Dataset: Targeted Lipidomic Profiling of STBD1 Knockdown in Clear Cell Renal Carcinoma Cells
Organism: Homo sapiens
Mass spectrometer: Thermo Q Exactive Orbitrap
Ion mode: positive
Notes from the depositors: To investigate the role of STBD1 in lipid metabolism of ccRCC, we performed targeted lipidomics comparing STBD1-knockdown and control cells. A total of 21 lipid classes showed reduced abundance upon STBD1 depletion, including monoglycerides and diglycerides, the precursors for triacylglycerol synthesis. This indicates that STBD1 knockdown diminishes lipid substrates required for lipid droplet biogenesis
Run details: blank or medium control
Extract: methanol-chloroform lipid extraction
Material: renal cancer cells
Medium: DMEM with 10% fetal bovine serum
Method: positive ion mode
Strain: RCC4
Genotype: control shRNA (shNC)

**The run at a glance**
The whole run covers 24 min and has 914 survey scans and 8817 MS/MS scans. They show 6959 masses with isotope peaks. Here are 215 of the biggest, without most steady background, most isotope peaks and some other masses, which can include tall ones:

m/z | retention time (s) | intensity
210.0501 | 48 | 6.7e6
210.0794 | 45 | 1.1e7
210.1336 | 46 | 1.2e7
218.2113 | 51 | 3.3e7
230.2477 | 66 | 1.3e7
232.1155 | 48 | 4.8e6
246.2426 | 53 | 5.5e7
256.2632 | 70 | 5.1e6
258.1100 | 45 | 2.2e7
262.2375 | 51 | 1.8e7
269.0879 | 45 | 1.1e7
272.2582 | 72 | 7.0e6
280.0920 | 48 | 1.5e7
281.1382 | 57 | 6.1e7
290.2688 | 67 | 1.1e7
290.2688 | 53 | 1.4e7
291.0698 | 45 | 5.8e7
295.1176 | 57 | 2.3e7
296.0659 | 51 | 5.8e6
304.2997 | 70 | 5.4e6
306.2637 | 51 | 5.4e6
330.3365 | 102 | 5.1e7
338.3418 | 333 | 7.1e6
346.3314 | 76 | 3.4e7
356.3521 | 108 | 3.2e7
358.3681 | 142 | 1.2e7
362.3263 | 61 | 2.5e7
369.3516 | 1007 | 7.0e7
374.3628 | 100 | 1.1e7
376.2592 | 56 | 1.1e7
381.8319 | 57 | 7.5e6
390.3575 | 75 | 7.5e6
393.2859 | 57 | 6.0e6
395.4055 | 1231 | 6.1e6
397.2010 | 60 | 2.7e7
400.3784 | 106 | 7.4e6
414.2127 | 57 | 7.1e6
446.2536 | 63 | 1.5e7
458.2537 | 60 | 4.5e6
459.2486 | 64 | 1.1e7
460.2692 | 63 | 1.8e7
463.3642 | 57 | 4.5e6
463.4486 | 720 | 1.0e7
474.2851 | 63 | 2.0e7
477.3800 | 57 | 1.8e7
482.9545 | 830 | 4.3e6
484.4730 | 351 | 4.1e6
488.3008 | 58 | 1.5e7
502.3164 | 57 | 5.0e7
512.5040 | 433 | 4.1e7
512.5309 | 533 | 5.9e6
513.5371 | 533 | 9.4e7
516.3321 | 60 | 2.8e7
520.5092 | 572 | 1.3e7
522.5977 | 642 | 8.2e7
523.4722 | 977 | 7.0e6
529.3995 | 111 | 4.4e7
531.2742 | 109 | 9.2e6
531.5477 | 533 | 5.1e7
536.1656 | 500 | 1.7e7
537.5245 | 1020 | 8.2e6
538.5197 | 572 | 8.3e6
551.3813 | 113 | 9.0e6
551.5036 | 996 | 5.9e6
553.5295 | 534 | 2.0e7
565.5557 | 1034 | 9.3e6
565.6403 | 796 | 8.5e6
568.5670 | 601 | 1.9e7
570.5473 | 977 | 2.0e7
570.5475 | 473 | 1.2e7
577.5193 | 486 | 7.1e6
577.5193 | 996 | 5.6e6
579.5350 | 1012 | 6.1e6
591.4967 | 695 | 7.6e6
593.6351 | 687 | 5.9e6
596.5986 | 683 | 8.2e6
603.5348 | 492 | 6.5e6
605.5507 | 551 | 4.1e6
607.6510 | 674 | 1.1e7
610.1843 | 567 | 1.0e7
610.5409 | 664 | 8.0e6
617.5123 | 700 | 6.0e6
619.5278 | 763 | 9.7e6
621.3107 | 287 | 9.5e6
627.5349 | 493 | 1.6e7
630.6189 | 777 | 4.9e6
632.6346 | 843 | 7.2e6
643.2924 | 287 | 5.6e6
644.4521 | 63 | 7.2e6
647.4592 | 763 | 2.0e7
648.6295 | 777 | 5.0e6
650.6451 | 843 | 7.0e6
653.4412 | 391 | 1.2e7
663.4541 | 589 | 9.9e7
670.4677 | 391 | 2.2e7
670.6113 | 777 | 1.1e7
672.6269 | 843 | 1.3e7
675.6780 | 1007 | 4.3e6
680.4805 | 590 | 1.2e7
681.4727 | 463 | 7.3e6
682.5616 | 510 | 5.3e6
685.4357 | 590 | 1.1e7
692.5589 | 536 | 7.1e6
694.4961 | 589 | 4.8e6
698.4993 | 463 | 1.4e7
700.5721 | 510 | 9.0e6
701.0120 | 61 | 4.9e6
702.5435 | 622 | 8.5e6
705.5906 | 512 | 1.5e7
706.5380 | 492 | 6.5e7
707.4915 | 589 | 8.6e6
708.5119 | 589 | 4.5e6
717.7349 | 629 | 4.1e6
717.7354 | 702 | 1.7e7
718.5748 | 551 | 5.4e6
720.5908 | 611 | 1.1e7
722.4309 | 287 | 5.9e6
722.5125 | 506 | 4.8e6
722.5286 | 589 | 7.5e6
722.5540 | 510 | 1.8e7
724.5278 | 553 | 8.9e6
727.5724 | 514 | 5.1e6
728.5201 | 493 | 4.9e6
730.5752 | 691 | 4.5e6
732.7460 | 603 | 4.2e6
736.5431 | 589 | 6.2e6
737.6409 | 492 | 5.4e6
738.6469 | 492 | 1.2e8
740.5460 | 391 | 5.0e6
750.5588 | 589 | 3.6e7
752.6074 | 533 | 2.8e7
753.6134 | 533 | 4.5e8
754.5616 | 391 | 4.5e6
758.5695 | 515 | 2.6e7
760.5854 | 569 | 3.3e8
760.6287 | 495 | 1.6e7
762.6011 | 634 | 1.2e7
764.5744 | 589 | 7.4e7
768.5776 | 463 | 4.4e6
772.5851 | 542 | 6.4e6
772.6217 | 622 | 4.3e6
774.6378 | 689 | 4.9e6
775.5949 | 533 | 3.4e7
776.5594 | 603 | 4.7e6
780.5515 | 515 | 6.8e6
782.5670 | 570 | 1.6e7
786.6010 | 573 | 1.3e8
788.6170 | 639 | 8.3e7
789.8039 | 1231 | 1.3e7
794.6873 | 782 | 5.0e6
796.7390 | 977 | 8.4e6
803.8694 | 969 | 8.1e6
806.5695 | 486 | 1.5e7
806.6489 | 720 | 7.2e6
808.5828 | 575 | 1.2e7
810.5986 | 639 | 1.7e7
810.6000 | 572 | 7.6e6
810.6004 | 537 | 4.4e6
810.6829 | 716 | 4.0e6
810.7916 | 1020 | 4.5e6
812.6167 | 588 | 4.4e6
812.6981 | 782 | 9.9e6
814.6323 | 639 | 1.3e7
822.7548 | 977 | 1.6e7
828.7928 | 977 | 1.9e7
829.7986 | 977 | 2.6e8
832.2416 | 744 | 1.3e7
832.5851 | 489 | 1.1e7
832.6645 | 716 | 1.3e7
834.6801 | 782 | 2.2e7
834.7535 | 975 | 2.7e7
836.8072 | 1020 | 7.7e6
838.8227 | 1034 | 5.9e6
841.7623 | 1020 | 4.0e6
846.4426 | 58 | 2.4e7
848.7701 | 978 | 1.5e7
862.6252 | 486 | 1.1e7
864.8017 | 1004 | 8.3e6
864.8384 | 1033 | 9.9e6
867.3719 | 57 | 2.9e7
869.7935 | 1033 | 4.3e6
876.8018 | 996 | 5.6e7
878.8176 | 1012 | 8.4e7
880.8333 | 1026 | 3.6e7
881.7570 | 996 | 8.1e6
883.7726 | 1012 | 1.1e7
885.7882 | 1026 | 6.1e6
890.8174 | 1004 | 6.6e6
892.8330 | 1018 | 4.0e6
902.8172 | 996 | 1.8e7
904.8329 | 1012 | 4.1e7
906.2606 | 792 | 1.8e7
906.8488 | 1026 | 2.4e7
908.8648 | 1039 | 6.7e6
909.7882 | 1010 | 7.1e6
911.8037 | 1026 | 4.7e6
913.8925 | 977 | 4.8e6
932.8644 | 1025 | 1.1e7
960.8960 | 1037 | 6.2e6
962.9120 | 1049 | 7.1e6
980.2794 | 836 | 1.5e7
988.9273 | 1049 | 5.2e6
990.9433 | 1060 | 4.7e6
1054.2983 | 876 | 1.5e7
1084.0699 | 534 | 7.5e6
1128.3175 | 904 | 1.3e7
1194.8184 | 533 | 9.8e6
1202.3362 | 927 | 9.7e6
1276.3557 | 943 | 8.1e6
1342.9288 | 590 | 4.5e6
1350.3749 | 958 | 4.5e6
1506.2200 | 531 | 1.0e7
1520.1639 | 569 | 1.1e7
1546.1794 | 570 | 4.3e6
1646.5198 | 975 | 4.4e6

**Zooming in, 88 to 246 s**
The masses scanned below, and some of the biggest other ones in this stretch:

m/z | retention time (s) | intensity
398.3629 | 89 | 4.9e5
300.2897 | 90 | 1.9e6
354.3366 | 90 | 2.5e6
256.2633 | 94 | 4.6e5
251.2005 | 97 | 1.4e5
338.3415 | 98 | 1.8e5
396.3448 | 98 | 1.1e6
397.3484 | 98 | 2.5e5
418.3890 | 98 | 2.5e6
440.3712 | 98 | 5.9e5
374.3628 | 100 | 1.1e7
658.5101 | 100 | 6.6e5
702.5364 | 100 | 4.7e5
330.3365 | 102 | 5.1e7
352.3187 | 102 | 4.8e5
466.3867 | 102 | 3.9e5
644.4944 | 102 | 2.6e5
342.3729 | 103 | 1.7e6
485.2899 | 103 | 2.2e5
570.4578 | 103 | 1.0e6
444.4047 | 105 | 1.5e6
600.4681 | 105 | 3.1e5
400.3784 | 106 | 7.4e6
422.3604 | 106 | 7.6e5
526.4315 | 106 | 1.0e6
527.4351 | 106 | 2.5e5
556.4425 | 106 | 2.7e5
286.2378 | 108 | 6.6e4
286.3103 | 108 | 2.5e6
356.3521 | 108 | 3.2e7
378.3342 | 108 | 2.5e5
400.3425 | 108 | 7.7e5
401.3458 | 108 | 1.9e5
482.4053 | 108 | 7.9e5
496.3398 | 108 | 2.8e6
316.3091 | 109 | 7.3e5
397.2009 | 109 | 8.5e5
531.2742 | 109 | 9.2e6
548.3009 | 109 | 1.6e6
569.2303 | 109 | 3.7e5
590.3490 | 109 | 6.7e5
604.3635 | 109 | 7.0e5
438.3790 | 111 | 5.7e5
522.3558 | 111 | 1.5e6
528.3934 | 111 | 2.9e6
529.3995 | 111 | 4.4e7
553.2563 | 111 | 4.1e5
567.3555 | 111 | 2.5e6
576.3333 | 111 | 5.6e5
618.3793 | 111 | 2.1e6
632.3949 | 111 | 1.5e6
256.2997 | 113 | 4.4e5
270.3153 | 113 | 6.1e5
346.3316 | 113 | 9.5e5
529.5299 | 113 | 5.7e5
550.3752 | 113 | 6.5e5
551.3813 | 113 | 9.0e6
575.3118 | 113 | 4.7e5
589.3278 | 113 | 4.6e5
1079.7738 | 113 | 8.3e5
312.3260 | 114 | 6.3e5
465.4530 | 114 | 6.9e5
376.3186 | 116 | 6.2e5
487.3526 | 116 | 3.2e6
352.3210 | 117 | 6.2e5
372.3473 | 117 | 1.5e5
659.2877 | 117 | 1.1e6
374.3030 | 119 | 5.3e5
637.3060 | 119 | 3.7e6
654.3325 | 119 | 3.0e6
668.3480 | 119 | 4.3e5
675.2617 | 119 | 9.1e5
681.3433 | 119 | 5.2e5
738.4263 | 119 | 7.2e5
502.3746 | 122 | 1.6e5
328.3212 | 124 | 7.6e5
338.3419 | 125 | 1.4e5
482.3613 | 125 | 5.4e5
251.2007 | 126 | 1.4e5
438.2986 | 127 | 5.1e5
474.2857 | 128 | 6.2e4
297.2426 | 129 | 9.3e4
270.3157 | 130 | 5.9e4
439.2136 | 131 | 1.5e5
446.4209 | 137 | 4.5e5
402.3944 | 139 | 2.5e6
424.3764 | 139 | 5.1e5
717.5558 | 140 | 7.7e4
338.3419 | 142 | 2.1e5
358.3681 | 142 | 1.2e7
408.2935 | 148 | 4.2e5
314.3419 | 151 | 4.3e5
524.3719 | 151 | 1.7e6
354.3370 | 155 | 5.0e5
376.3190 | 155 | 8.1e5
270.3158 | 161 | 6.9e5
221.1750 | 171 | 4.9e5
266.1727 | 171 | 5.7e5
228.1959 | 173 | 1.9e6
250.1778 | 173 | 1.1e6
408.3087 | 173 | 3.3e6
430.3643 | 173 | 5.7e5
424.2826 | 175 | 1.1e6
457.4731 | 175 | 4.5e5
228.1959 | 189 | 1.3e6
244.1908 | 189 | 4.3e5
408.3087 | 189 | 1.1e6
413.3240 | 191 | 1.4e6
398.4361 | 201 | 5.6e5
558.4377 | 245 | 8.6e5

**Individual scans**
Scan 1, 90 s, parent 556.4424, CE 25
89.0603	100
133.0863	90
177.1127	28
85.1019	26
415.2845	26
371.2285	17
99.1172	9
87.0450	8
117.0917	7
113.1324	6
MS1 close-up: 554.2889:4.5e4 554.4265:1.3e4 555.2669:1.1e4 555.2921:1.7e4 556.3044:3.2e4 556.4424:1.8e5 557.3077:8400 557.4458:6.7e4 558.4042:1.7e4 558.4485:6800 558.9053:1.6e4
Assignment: [M+NH4]+ of C28H58O9; a weak lead is Octaethylene glycol monododecyl ether, CCCCCCCCCCCCOCCOCCOCCOCCOCCOCCOCCOCCO or something close to it. Confidence 0.56. Likely class: Organooxygen compounds.
Peak formulas, by exact mass: 85.1019 = C6H13+; 87.0450 = C4H7O2+; 89.0603 = C4H9O2+; 99.1172 = C7H15+; 113.1324 = C8H17+; 117.0917 = C6H13O2+; 133.0863 = C6H13O3+; 177.1127 = C8H17O4+; 371.2285 = C16H35O9+ loss of C12H27N

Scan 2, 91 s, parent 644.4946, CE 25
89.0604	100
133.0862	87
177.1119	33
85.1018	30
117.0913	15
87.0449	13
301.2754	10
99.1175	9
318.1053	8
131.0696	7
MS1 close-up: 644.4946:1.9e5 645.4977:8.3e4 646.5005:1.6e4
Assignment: [M+NH4]+ of C32H66O11; a weak lead is CCCCCCCCCCCCOCCOCCOCCOCCOCCOCCOCCOCCOCCOCCO or something close to it. Confidence 0.66. Likely class: Organooxygen compounds.
Peak formulas, by exact mass: 85.1018 = C6H13+; 87.0449 = C4H7O2+; 89.0604 = C4H9O2+; 99.1175 = C7H15+; 117.0913 = C6H13O2+; 133.0862 = C6H13O3+; 301.2754 = C18H37O3+

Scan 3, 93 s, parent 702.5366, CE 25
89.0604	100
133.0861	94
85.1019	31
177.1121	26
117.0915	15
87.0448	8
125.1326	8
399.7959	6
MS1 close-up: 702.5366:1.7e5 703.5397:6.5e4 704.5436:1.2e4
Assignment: Likely formula C35H72O12 ([M+NH4]+, ion C35H76NO12+). Confidence 0.79.
Peak formulas, by exact mass: 85.1019 = C6H13+; 87.0448 = C4H7O2+; 89.0604 = C4H9O2+; 117.0915 = C6H13O2+; 125.1326 = C9H17+; 133.0861 = C6H13O3+; 177.1121 = C8H17O4+
Structure candidates for C35H72O12 [M+NH4]+, most likely first: CCCCCCCCCCCCCOCCOCCOCCOCCOCCOCCOCCOCCOCCOCCOCCO, p=0.47; CC(C)CCCCCCCCCCOCCOCCOCCOCCOCCOCCOCCOCCOCCOCCOCCO, p=0.04; none of these, p=0.49

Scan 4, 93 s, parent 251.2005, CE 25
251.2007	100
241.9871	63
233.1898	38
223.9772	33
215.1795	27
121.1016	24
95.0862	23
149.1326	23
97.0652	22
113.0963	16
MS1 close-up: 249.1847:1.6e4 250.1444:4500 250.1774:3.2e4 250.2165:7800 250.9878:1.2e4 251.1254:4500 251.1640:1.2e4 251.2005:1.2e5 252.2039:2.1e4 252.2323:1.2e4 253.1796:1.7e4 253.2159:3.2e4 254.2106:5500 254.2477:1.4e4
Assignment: Ion formula C16H27O2+; adduct and structure open. Confidence 0.91.
Peak formulas, by exact mass: 95.0862 = C7H11+ loss of C9H16O2; 97.0652 = C6H9O+ loss of C10H18O; 113.0963 = C7H13O+ loss of C9H14O; 121.1016 = C9H13+ loss of C7H14O2; 149.1326 = C11H17+ loss of C5H10O2; 251.2007 = C16H27O2+ (precursor)

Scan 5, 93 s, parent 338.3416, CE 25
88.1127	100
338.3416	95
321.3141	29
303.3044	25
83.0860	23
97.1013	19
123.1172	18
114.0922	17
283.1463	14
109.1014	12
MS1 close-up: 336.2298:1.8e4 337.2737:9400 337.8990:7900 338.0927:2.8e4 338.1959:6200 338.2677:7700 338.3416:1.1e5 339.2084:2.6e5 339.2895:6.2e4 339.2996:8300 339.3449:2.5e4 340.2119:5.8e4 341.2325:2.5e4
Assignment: Likely the lipid FA 22:1 amide (C22H43NO, [M+H]+). Confidence 0.79.
Peak formulas, by exact mass: 83.0860 = C6H11+; 88.1127 = C5H14N+; 97.1013 = C7H13+; 109.1014 = C8H13+; 114.0922 = C6H12NO+; 123.1172 = C9H15+; 338.3416 = C22H44NO+ (precursor)

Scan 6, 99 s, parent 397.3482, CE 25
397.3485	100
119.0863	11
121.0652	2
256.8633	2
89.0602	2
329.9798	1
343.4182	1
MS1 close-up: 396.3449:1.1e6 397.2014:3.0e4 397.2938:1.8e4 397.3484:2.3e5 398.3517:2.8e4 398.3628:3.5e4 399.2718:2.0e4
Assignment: Small ions: 121.0652 C8H9O+, 119.0863 C9H11+, 89.0602 C4H9O2+.

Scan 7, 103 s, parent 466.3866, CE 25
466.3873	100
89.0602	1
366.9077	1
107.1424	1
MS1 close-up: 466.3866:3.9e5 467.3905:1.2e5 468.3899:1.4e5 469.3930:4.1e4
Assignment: Ion formula C26H53NNaO4+; adduct and structure open. Another ion of the same compound would help confirm this.

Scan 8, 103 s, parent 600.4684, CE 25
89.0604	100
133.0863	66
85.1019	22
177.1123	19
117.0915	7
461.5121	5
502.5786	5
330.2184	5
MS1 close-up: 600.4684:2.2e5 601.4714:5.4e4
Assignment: Likely Polidocanol, CCCCCCCCCCCCOCCOCCOCCOCCOCCOCCOCCOCCOCCO or a close isomer (C30H62O10, [M+NH4]+). Confidence 0.86.
Peak formulas, by exact mass: 85.1019 = C6H13+; 89.0604 = C4H9O2+; 117.0915 = C6H13O2+; 133.0863 = C6H13O3+; 177.1123 = C8H17O4+

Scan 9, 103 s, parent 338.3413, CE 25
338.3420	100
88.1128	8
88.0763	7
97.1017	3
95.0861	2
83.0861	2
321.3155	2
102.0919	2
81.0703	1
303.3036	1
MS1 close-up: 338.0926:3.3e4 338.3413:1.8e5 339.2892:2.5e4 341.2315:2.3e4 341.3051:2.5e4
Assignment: Tentatively the lipid FA 17:1 amide of isoamylamine (C22H43NO, [M+H]+). Confidence 0.58.
Peak formulas, by exact mass: 81.0703 = C6H9+; 83.0861 = C6H11+; 88.0763 = C4H10NO+; 88.1128 = C5H14N+; 95.0861 = C7H11+; 97.1017 = C7H13+; 102.0919 = C5H12NO+; 338.3420 = C22H44NO+ (precursor)

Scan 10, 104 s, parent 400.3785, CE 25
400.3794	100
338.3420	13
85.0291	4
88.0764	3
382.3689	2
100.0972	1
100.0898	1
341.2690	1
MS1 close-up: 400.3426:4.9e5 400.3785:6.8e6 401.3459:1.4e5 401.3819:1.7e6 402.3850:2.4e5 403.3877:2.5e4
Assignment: Ion formula C24H50NO3+; adduct and structure open.

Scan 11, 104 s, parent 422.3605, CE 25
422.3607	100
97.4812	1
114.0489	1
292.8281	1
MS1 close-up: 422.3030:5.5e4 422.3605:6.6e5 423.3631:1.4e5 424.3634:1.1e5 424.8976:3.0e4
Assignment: Tentative composition C24H49NNaO3+. Another ion of the same compound would help confirm this.

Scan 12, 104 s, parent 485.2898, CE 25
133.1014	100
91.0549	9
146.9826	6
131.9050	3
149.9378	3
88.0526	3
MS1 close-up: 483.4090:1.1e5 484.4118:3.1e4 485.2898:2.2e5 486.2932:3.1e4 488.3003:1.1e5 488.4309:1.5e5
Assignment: Likely CCCc1ccc(C2OC(C(O)CO)C3OC(c4ccc(CCC)cc4)OC(CCC)C3O2)cc1 or a close isomer (C29H40O6, [M+H]+). Confidence 0.72.
Peak formulas, by exact mass: 91.0549 = C7H7+; 133.1014 = C10H13+
Structure candidates for C29H40O6 [M+H]+, most likely first: CCCc1ccc(C2OC(C(O)CO)C3OC(c4ccc(CCC)cc4)OC(CCC)C3O2)cc1, p=0.45; none of these, p=0.55

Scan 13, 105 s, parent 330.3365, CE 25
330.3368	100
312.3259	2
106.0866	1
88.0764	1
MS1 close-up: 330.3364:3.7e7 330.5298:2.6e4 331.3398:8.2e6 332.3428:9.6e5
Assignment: Ion formula C20H44NO2+; adduct and structure open.

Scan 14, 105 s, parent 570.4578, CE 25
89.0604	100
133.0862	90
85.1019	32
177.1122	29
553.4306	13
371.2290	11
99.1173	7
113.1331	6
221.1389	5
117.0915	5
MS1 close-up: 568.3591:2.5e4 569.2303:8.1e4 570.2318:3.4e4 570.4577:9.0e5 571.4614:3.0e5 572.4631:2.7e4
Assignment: Likely formula C29H60O9 ([M+NH4]+, ion C29H64NO9+). Confidence 0.97.
Peak formulas, by exact mass: 85.1019 = C6H13+; 89.0604 = C4H9O2+; 99.1173 = C7H15+; 113.1331 = C8H17+; 117.0915 = C6H13O2+; 133.0862 = C6H13O3+; 177.1122 = C8H17O4+; 221.1389 = C10H21O5+; 371.2290 = C16H35O9+ loss of C13H29N
Structure candidates for C29H60O9 [M+NH4]+, most likely first: CCCCCCCCCCCCCOCCOCCOCCOCCOCCOCCOCCOCCO, p=0.24; CCCCCCCCCCCCOCCOCCOCCOCCOCCOCCOCCOCCOC, p=0.04; CC(C)CCCCCCCCCCOCCOCCOCCOCCOCCOCCOCCOCCO, p=0.03; none of these, p=0.69

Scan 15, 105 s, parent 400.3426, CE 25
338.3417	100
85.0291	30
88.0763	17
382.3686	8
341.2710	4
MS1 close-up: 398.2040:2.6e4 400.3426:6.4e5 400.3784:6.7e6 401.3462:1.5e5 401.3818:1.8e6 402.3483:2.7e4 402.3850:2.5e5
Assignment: Small ions: 88.0763 C4H10NO+, 85.0291 C4H5O2+. The spectrum may be mixed.

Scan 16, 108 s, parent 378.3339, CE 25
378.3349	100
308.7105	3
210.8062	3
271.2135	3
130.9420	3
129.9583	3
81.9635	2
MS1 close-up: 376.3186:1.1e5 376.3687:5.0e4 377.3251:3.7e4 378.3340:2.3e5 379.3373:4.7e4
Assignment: Ion formula C22H45NNaO2+; adduct and structure open. Another ion of the same compound would help confirm this.

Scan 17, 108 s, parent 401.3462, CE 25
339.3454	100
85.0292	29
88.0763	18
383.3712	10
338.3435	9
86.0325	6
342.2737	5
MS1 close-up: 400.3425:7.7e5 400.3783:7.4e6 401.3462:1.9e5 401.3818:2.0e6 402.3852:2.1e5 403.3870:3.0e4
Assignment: Tentative composition C23H46NO4+. The selected precursor is its M+1 isotope peak. The spectrum may be mixed.

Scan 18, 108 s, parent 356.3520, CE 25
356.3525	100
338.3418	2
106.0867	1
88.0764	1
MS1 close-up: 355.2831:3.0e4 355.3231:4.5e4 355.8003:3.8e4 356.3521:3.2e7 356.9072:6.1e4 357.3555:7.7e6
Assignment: Ion formula C22H46NO2+; adduct and structure open. Confidence 1.00.
Peak formulas, by exact mass: 88.0764 = C4H10NO+; 106.0867 = C4H12NO2+; 356.3525 = C22H46NO2+ (precursor)

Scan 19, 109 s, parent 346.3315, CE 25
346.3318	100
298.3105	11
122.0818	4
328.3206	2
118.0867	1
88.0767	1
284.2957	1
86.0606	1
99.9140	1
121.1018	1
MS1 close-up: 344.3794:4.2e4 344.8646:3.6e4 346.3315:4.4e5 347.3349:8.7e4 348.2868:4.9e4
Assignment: Ion formula C20H44NO3+; adduct and structure open.

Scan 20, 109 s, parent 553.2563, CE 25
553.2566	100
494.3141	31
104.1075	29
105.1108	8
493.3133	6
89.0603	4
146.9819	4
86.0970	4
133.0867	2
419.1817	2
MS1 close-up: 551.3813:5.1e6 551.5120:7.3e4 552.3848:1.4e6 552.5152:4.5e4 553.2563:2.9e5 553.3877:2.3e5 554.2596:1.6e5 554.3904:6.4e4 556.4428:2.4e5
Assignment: Small ions: 133.0867 C6H13O3+, 104.1075 C5H14NO+, 89.0603 C4H9O2+, 86.0970 C5H12N+.

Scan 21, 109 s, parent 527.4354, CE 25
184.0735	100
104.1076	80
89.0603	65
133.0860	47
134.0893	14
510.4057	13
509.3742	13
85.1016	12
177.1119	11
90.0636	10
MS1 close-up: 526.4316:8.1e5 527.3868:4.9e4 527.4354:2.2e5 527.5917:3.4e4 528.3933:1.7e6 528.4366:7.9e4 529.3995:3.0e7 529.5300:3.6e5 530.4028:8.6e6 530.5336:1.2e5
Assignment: Small ions: 104.1076 C5H14NO+, 89.0603 C4H9O2+, 85.1016 C6H13+.

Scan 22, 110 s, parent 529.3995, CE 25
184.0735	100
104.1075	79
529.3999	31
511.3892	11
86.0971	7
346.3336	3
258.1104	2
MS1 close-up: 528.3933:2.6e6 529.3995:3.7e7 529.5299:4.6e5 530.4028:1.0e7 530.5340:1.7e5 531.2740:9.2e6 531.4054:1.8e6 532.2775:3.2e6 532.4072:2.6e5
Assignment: Ranked ion formulas (unconfirmed): C32H53N2O4+ 0.80; C25H58N2O7P+ 0.19. The first would be C32H52N2O4 as [M+H]+. Assuming C32H53N2O4+: assigned ions: 104.1075 C5H14NO+, 86.0971 C5H12N+.

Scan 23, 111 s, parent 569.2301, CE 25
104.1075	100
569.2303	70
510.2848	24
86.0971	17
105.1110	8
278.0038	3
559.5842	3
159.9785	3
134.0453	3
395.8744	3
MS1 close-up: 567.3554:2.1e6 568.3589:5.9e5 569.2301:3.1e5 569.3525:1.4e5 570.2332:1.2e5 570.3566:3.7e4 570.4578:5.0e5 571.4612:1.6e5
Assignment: Small ions: 104.1075 C5H14NO+, 86.0971 C5H12N+.

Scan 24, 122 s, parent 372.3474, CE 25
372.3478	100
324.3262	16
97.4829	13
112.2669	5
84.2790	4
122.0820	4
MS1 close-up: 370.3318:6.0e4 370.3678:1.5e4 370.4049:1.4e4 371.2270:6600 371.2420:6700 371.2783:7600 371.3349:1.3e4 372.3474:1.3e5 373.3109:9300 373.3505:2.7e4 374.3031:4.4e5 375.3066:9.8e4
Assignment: Tentative composition C22H46NO3+. This scan alone may not settle the call.

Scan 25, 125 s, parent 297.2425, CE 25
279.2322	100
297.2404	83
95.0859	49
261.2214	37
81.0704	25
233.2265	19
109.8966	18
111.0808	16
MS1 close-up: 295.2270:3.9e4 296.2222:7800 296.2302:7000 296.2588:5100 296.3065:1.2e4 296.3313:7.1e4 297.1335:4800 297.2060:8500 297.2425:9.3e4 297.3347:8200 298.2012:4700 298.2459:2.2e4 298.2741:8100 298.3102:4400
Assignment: Neutral losses: H2O to 279.2322, 2 H2O to 261.2214, CH2O2 + H2O to 233.2265. Small ions: 111.0808 C7H11O+, 95.0859 C7H11+, 81.0704 C6H9+.

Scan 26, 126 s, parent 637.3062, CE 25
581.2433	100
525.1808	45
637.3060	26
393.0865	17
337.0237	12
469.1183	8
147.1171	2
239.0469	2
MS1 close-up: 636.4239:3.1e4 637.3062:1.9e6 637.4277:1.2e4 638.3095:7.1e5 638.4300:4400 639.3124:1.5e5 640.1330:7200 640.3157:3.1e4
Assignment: Tentative composition C33H51O8P2+. Another ion of the same compound would help confirm this.

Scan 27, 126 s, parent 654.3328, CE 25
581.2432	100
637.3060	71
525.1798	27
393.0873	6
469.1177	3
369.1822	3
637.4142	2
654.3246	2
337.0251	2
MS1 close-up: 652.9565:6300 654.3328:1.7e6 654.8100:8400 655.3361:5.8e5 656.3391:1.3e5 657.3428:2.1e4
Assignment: Elutes with scan 26, and the two masses fit one molecule, C33H50O8P2, as [M+H]+ there and [M+NH4]+ here. So this ion is probably C33H54NO8P2+.

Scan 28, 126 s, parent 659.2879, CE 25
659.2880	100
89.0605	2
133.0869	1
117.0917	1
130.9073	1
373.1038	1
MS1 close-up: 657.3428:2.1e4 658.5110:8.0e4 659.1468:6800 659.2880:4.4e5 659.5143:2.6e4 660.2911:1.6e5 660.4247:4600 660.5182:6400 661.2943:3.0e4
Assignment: Appears at about the same time as scan 26, and together they fit one molecule, C33H50O8P2, as [M+H]+ there and [M+Na]+ here. [M+Na]+ of C33H50O8P2; best candidate, uncertain: CC(C)(C)c1ccc(OP2(=O)OCC3(CO2)COP(=O)(Oc2ccc(C(C)(C)C)cc2C(C)(C)C)OC3)c(C(C)(C)C)c1. Another ion of the same compound would help confirm this. Confidence 0.58.
Peak formulas, by exact mass: 117.0917 = C6H13O2+; 659.2880 = C33H50NaO8P2+ (precursor)

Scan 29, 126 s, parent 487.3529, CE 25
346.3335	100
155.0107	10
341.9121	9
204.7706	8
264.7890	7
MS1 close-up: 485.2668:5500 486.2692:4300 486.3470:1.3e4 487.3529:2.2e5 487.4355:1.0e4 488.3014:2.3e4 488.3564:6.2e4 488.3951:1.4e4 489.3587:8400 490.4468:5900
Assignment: Ranked ion formulas (unconfirmed): C29H47N2O4+ 0.14.

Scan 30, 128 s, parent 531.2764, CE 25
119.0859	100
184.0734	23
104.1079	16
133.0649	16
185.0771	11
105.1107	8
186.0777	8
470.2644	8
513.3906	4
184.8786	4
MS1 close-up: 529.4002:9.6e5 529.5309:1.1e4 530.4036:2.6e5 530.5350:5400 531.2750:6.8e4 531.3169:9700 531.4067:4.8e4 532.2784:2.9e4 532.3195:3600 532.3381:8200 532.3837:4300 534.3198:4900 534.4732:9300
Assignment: Small ions: 119.0859 C9H11+, 104.1079 C5H14NO+.

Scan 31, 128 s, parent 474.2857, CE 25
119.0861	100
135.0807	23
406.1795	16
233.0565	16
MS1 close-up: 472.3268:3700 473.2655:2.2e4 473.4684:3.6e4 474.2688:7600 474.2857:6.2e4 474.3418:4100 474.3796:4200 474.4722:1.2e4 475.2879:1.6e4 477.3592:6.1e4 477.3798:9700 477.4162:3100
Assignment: Tentative composition C27H40NO6+. Confidence 0.81.
Peak formulas, by exact mass: 119.0861 = C9H11+; 135.0807 = C9H11O+

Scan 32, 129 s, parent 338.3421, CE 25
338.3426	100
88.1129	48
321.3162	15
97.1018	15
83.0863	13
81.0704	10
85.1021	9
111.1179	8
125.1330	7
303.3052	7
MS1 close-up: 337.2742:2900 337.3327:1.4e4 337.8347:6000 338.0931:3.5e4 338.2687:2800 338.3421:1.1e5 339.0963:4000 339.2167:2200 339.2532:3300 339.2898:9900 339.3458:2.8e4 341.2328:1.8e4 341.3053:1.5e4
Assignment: Likely the lipid FA 22:1 amide (C22H43NO, [M+H]+). Confidence 0.81.
Peak formulas, by exact mass: 81.0704 = C6H9+; 83.0863 = C6H11+; 85.1021 = C6H13+; 88.1129 = C5H14N+; 97.1018 = C7H13+; 111.1179 = C8H15+; 125.1330 = C9H17+; 303.3052 = C22H39+ loss of H2O + NH3; 321.3162 = C22H41O+ loss of NH3; 338.3426 = C22H44NO+ (precursor)

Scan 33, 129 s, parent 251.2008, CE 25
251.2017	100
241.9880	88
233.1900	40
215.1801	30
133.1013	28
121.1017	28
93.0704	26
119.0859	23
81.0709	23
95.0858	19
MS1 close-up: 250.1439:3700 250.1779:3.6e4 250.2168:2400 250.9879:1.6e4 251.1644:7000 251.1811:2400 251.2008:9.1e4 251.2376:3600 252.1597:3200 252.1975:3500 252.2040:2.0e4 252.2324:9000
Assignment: Ion formula C16H27O2+; adduct and structure open. Confidence 0.91.
Peak formulas, by exact mass: 81.0709 = C6H9+ loss of C10H18O2; 93.0704 = C7H9+ loss of C9H18O2; 95.0858 = C7H11+ loss of C9H16O2; 119.0859 = C9H11+ loss of C7H16O2; 121.1017 = C9H13+ loss of C7H14O2; 133.1013 = C10H13+ loss of C6H14O2; 215.1801 = C16H23+ loss of 2 H2O; 251.2017 = C16H27O2+ (precursor)

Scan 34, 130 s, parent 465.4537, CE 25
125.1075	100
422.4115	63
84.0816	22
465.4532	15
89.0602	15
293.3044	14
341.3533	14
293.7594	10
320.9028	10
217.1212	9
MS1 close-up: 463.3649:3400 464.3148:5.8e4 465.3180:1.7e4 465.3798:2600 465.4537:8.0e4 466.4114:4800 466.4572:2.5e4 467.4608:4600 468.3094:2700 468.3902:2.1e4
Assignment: Ranked ion formulas (unconfirmed): C28H57N4O+ 0.31. Small ions: 125.1075 C7H13N2+, 89.0602 C4H9O2+, 84.0816 C5H10N+.

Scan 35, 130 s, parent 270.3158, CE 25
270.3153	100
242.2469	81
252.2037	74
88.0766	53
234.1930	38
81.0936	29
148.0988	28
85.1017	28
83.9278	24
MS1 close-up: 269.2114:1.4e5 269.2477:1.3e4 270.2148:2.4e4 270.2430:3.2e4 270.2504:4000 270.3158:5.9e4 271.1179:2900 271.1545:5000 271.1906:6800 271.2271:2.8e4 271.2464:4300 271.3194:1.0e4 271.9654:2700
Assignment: Ion formula C18H40N+; adduct and structure open. This scan alone may not settle the call. The spectrum may be mixed.

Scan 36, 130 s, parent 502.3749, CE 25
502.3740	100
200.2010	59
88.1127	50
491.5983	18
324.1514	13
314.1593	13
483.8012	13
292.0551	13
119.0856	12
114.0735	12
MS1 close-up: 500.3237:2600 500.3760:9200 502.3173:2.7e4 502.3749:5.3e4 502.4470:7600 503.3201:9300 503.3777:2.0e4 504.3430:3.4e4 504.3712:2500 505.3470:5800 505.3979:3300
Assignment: Small ions: 119.0856 C9H11+, 88.1127 C5H14N+.

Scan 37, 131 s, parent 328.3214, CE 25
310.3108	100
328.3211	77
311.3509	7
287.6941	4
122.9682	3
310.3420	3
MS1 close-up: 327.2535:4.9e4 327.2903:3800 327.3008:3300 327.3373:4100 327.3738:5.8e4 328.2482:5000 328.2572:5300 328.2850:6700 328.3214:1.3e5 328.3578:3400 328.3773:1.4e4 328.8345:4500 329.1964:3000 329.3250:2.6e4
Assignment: Ion formula C20H42NO2+; adduct and structure open.

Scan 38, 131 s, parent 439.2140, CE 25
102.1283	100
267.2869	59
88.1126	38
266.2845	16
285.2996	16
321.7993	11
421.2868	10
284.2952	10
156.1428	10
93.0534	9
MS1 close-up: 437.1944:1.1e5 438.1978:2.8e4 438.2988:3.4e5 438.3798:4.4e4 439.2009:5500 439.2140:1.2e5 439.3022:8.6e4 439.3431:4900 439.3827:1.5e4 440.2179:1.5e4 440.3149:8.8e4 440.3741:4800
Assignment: Small ions: 102.1283 C6H16N+, 88.1126 C5H14N+.

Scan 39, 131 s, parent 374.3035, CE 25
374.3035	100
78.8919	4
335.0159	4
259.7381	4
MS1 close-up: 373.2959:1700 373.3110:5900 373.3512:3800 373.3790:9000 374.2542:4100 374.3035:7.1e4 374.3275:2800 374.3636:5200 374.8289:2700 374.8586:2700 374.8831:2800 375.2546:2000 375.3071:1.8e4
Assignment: Ion formula C22H41NNaO2+; adduct and structure open. Another ion of the same compound would help confirm this.

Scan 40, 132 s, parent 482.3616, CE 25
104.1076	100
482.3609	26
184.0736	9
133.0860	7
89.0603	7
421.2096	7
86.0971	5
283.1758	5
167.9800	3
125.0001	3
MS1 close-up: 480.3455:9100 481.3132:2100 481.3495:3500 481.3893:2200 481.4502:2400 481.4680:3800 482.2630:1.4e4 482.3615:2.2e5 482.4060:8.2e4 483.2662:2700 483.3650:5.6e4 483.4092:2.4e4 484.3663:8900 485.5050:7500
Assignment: Tentatively the lipid LPC O-16:0 (C24H52NO6P, [M+H]+). Confidence 0.67.
Peak formulas, by exact mass: 86.0971 = C5H12N+; 104.1076 = C5H14NO+; 184.0736 = C5H15NO4P+; 482.3609 = C24H53NO6P+ (precursor)

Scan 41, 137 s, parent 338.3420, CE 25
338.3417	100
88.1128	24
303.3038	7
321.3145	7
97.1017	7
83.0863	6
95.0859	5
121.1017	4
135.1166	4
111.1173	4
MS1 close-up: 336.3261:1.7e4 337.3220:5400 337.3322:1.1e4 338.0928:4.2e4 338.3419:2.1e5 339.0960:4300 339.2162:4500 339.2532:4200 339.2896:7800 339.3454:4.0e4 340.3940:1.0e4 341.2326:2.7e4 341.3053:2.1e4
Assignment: Likely the lipid FA 22:1 amide (C22H43NO, [M+H]+). Confidence 0.83.
Peak formulas, by exact mass: 83.0863 = C6H11+; 88.1128 = C5H14N+; 95.0859 = C7H11+; 97.1017 = C7H13+; 111.1173 = C8H15+; 121.1017 = C9H13+; 135.1166 = C10H15+; 338.3417 = C22H44NO+ (precursor)

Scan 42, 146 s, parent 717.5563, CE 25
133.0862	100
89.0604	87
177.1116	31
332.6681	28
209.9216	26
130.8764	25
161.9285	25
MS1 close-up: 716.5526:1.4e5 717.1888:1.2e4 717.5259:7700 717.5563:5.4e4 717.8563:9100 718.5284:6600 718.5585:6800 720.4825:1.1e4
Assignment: [M+NH4]+ of C36H74O12; a weak lead is CCCCCCCCCCCCCCOCCOCCOCCOCCOCCOCCOCCOCCOCCOCCOCCO or something close to it. Confidence 0.63. Likely class: Organooxygen compounds. The selected precursor is its M+1 isotope peak.

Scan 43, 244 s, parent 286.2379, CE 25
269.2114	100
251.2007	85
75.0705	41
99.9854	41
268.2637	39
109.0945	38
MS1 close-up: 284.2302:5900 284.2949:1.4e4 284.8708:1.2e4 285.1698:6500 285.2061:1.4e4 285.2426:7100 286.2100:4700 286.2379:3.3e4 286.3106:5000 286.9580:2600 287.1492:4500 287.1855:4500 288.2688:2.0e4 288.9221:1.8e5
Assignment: Tentative composition C16H32NO3+.

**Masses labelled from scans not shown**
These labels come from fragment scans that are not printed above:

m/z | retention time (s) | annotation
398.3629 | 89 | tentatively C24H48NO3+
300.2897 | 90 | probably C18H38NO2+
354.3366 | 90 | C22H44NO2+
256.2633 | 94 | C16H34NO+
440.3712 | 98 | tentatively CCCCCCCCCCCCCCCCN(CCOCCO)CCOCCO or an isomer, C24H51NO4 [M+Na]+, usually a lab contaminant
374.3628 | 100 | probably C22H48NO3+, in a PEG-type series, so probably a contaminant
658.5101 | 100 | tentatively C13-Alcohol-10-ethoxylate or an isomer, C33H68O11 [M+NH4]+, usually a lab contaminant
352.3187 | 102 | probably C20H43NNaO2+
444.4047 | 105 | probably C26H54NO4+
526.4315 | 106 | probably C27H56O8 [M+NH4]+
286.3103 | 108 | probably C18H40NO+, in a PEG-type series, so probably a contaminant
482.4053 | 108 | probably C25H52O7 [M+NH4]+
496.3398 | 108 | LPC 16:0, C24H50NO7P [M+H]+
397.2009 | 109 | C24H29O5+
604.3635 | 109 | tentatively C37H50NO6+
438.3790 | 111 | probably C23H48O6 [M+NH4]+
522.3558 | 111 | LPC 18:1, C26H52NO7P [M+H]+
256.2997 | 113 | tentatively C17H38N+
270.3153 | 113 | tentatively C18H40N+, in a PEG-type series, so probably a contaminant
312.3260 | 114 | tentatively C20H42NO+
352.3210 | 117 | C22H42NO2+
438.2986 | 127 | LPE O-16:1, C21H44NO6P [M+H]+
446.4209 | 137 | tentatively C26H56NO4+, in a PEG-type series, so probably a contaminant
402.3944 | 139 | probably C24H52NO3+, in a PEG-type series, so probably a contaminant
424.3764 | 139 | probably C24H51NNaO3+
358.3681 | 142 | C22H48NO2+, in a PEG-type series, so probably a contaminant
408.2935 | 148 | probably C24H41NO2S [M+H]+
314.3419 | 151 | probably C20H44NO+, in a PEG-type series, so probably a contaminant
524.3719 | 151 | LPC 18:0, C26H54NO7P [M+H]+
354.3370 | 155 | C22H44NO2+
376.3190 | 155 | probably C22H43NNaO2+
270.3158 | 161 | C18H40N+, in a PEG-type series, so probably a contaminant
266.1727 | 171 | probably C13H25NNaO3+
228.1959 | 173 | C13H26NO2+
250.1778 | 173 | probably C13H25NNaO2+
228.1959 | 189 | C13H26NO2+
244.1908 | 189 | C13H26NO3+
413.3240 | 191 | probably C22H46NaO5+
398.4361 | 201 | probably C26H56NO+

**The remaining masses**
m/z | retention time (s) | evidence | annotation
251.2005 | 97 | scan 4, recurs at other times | C16H27O2+ (perhaps background, or a peak's tail)
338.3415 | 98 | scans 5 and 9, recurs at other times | likely FA 22:1 amide, C22H43NO [M+H]+, usually a lab contaminant (perhaps background, or a peak's tail)
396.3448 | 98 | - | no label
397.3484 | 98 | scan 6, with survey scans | probably an isotope peak of 396.3448
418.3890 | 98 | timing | probably [M+H]+ of the molecule that gives 440.3712 (tentatively CCCCCCCCCCCCCCCCN(CCOCCO)CCOCCO or an isomer), usually a lab contaminant
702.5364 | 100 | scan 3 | probably C35H72O12 [M+NH4]+
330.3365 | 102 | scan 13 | probably C20H44NO2+, in a PEG-type series, so probably a contaminant
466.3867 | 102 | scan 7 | probably C26H53NNaO4+
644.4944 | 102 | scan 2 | tentatively CCCCCCCCCCCCOCCOCCOCCOCCOCCOCCOCCOCCOCCOCCO or an isomer, C32H66O11 [M+NH4]+, usually a lab contaminant
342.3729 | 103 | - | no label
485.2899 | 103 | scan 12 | likely CCCc1ccc(C2OC(C(O)CO)C3OC(c4ccc(CCC)cc4)OC(CCC)C3O2)cc1 or an isomer, C29H40O6 [M+H]+
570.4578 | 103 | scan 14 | probably C29H60O9 [M+NH4]+
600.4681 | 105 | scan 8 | likely Polidocanol or an isomer, C30H62O10 [M+NH4]+, usually a lab contaminant
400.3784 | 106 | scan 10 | probably C24H50NO3+
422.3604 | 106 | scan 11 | tentatively C24H49NNaO3+
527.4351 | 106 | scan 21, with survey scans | probably an isotope peak of 526.4315
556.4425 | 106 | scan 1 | tentatively Octaethylene glycol monododecyl ether or an isomer, C28H58O9 [M+NH4]+, usually a lab contaminant
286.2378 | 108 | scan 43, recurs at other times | tentatively C16H32NO3+ (perhaps background, or a peak's tail)
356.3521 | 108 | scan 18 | C22H46NO2+
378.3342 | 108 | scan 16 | probably C22H45NNaO2+
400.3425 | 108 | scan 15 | no label
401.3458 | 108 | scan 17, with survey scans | probably an isotope peak of 400.3425
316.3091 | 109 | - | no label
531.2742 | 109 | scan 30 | no label
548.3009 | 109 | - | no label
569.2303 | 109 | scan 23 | no label
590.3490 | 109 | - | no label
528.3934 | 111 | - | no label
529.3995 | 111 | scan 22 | no label
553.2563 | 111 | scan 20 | no label
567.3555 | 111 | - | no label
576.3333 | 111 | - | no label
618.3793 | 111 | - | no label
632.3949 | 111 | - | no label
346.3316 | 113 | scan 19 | probably C20H44NO3+
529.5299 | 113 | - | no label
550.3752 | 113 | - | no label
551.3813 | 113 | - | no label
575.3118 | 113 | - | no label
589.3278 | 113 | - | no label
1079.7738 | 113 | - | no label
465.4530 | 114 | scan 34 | no label
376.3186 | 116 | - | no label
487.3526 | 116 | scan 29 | no label
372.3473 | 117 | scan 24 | tentatively C22H46NO3+
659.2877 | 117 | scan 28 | tentatively CC(C)(C)c1ccc(OP2(=O)OCC3(CO2)COP(=O)(Oc2ccc(C(C)(C)C)cc2C(C)(C)C)OC3)c(C(C)(C)C)c1, C33H50O8P2 [M+Na]+, usually a lab contaminant
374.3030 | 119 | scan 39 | probably C22H41NNaO2+
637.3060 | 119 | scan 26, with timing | probably [M+H]+ of the molecule that gives 659.2877 (C33H50O8P2), usually a lab contaminant
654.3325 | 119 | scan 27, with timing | probably [M+NH4]+ of the molecule that gives 659.2877 (C33H50O8P2), usually a lab contaminant
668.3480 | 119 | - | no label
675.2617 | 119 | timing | probably [M+K]+ of the molecule that gives 659.2877 (C33H50O8P2), usually a lab contaminant
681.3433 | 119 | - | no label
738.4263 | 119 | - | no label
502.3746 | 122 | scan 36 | no label
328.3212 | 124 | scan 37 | probably C20H42NO2+
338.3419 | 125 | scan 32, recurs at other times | likely FA 22:1 amide, C22H43NO [M+H]+, usually a lab contaminant (perhaps background, or a peak's tail)
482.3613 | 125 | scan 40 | tentatively LPC O-16:0, C24H52NO6P [M+H]+
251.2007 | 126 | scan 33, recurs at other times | C16H27O2+ (perhaps background, or a peak's tail)
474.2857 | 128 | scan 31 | tentatively C27H40NO6+
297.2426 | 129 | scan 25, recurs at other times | no label (perhaps background, or a peak's tail)
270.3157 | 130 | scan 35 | probably C18H40N+ (the spectrum may be mixed)
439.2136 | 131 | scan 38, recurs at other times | no label (perhaps background, or a peak's tail)
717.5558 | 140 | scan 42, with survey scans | probably an isotope peak of 716.5526
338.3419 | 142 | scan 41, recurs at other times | likely FA 22:1 amide, C22H43NO [M+H]+, usually a lab contaminant (perhaps background, or a peak's tail)
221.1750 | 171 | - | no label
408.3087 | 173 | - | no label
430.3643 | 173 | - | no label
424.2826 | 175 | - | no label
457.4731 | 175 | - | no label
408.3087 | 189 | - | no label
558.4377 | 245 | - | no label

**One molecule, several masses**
- At 98 s, 2 masses probably come from one molecule, tentatively CCCCCCCCCCCCCCCCN(CCOCCO)CCOCCO or an isomer (C24H51NO4), usually a lab contaminant: 440.3712 [M+Na]+ and 418.3890 [M+H]+.
- At 117 s, 4 masses probably come from one molecule, tentatively CC(C)(C)c1ccc(OP2(=O)OCC3(CO2)COP(=O)(Oc2ccc(C(C)(C)C)cc2C(C)(C)C)OC3)c(C(C)(C)C)c1 (C33H50O8P2), usually a lab contaminant: 659.2877 [M+Na]+, 637.3060 [M+H]+, 654.3325 [M+NH4]+ and 675.2617 [M+K]+.